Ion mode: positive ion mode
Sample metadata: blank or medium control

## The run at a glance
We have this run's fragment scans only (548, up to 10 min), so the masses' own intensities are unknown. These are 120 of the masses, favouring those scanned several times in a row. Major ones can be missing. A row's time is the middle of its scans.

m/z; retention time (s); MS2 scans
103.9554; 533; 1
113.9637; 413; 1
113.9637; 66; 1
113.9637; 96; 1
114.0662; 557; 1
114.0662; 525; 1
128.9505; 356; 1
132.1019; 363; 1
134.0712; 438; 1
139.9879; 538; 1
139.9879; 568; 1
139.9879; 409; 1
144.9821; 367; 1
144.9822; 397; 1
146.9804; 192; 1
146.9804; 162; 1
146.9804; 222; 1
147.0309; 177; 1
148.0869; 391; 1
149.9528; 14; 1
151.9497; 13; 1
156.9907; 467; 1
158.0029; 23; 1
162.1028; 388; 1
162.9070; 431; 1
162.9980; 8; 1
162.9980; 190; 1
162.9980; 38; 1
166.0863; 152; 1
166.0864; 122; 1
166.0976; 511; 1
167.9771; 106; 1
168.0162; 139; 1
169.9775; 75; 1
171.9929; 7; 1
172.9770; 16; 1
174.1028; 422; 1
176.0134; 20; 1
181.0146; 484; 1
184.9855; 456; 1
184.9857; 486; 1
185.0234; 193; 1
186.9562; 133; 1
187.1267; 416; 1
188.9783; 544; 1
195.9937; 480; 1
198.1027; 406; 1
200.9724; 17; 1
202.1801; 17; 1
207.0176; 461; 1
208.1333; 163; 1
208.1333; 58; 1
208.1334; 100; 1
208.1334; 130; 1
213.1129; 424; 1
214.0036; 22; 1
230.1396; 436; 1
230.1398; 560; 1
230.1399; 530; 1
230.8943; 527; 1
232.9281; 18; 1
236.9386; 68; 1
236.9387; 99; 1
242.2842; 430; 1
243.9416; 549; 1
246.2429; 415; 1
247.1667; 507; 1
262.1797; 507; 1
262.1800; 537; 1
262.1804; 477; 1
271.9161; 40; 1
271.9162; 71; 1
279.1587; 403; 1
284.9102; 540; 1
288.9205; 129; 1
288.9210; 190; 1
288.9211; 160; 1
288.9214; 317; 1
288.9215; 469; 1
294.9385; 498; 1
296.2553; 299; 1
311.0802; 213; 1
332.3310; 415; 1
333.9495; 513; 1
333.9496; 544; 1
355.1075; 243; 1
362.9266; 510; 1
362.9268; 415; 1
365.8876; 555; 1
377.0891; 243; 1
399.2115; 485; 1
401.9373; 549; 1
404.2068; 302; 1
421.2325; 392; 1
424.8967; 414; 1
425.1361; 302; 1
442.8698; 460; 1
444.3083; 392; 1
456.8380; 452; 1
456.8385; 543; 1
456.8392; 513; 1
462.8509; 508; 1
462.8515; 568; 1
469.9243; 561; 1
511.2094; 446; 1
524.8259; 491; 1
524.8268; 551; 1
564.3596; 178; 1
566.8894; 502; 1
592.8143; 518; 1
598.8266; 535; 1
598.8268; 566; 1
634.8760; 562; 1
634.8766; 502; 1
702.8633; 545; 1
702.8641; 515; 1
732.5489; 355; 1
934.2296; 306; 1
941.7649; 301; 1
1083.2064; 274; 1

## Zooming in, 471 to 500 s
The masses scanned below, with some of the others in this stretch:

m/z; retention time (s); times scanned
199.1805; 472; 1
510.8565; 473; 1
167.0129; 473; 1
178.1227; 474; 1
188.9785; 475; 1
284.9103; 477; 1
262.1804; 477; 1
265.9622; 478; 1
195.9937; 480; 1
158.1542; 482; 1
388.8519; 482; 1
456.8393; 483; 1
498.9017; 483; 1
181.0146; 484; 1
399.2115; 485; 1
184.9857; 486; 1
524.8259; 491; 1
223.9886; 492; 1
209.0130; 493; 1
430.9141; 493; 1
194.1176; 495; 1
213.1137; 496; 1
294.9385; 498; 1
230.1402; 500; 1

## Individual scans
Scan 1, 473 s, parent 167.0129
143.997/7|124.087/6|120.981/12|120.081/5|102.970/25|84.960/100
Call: Likely inorganic or metal-containing ion. Confidence 0.80.

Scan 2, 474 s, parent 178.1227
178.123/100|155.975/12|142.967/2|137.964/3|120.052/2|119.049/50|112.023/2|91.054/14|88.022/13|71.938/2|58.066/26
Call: The ion is C11H16NO+. This scan alone may not settle the call. Confidence 0.98.
Peak formulas, by exact mass: m/z 58.066 C3H8N+ loss of C8H8O; m/z 91.054 C7H7+ loss of C4H9NO; m/z 119.049 C8H7O+ loss of C3H9N; m/z 178.123 C11H16NO+ (precursor)
Structure candidates for C11H16NO [M]+, most likely first: trimethyl(phenacyl)azanium, C[N+](C)(C)CC(=O)c1ccccc1 (0.20); (3-formylphenyl)methyl-trimethylazanium, C[N+](C)(C)Cc1cccc(C=O)c1 (0.16); (2-formylphenyl)methyl-trimethylazanium, C[N+](C)(C)Cc1ccccc1C=O (0.15); (4-formylphenyl)methyl-trimethylazanium, C[N+](C)(C)Cc1ccc(C=O)cc1 (0.03); not listed (0.46)

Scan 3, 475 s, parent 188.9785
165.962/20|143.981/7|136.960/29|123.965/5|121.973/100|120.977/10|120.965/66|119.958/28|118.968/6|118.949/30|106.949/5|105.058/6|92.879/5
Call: Likely inorganic or metal-containing ion. Confidence 0.80.

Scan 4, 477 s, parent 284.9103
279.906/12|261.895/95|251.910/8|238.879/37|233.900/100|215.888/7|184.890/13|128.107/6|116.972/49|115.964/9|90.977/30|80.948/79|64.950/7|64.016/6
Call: Likely inorganic or metal-containing ion. Confidence 0.80.

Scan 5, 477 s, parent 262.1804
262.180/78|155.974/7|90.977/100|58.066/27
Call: Ion formula probably C16H24NO2+. This scan alone may not settle the call.

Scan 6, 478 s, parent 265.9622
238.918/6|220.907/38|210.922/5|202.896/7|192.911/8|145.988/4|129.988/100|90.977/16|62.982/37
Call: Likely inorganic or metal-containing ion. Confidence 0.80.

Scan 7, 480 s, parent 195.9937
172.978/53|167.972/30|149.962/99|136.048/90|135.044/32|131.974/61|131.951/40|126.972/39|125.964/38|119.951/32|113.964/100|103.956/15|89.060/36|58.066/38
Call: Likely inorganic or metal-containing ion. Confidence 0.80.

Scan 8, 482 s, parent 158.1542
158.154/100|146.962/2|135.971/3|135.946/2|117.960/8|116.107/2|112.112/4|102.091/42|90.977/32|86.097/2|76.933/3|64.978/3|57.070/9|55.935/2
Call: Ion C9H20NO+, likely [M+H]+ of C9H19NO; structure open. This scan alone may not settle the call. Confidence 0.84.
Peak formulas, by exact mass: m/z 57.070 C4H9+ loss of C5H11NO; m/z 86.097 C5H12N+ loss of C4H8O; m/z 102.091 C5H12NO+ loss of C4H8; m/z 112.112 C7H14N+ loss of C2H6O; m/z 116.107 C6H14NO+ loss of C3H6; m/z 158.154 C9H20NO+ (precursor)

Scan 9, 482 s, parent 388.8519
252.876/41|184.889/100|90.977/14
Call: Likely inorganic or metal-containing ion. Confidence 0.80.

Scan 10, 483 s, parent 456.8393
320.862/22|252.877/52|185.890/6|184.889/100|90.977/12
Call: Likely inorganic or metal-containing ion. Confidence 0.80.

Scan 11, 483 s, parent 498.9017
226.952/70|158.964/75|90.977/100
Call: Likely salt cluster ion. Confidence 0.96.

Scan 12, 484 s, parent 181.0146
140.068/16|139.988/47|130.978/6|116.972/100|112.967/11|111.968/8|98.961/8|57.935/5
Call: Likely inorganic or metal-containing ion. Confidence 0.80.

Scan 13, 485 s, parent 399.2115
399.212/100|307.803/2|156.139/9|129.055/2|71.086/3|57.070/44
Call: Tentative formulas, best first: C19H31N2O7+ 0.19. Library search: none.

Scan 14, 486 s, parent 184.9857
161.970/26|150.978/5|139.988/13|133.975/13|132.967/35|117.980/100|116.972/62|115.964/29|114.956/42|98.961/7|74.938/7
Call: Likely inorganic or metal-containing ion. Confidence 0.80.

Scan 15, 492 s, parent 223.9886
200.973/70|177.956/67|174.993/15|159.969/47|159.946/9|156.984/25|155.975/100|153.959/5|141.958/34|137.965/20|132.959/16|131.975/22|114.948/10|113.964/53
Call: Likely inorganic or metal-containing ion. Confidence 0.80.

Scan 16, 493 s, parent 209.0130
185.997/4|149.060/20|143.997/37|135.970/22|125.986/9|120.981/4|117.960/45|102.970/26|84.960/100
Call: Likely inorganic or metal-containing ion. Confidence 0.80.

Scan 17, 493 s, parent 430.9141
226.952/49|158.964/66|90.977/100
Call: Likely salt cluster ion. Confidence 0.84.

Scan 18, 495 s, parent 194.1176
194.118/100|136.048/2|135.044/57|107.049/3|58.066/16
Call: Tentatively (4-carboxyphenyl)methyl-trimethylazanium, C[N+](C)(C)Cc1ccc(C(=O)O)cc1 (C11H16NO2, [M]+). Confidence 0.58.
Peak formulas, by exact mass: m/z 58.066 C3H8N+ loss of C8H8O2; m/z 107.049 C7H7O+ loss of C4H9NO; m/z 135.044 C8H7O2+ loss of C3H9N; m/z 194.118 C11H16NO2+ (precursor)
Structure candidates for C11H16NO2 [M]+, most likely first: (4-carboxyphenyl)methyl-trimethylazanium, C[N+](C)(C)Cc1ccc(C(=O)O)cc1 (0.58); (3-carboxyphenyl)methyl-trimethylazanium, C[N+](C)(C)Cc1cccc(C(=O)O)c1 (0.06); not listed (0.36)

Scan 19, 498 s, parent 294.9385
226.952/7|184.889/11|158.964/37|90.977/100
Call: Likely salt cluster ion. Confidence 0.80.

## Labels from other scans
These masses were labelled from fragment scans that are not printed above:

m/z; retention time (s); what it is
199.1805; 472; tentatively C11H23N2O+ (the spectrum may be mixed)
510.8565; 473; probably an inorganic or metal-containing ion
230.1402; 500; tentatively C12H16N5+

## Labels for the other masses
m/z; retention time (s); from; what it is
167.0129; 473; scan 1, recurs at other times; probably an inorganic or metal-containing ion (perhaps background, or a peak's tail)
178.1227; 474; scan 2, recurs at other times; probably C11H16NO+ (perhaps background, or a peak's tail)
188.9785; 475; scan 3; probably an inorganic or metal-containing ion
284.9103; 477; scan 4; probably an inorganic or metal-containing ion
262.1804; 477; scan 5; tentatively C16H24NO2+
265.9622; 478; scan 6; probably an inorganic or metal-containing ion
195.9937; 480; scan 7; probably an inorganic or metal-containing ion
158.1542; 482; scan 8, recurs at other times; probably C9H19NO [M+H]+ (perhaps background, or a peak's tail)
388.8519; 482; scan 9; probably an inorganic or metal-containing ion
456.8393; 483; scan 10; probably an inorganic or metal-containing ion
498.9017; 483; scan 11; probably a salt cluster ion
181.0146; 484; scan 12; probably an inorganic or metal-containing ion
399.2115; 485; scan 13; unlabelled
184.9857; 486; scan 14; probably an inorganic or metal-containing ion
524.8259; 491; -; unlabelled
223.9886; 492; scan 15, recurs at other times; probably an inorganic or metal-containing ion (perhaps background, or a peak's tail)
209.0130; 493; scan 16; probably an inorganic or metal-containing ion
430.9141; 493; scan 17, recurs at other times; probably a salt cluster ion (perhaps background, or a peak's tail)
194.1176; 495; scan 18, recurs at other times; tentatively (4-carboxyphenyl)methyl-trimethylazanium, C11H16NO2 [M]+, usually a lab contaminant (perhaps background, or a peak's tail)
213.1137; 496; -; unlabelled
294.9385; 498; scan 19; probably a salt cluster ion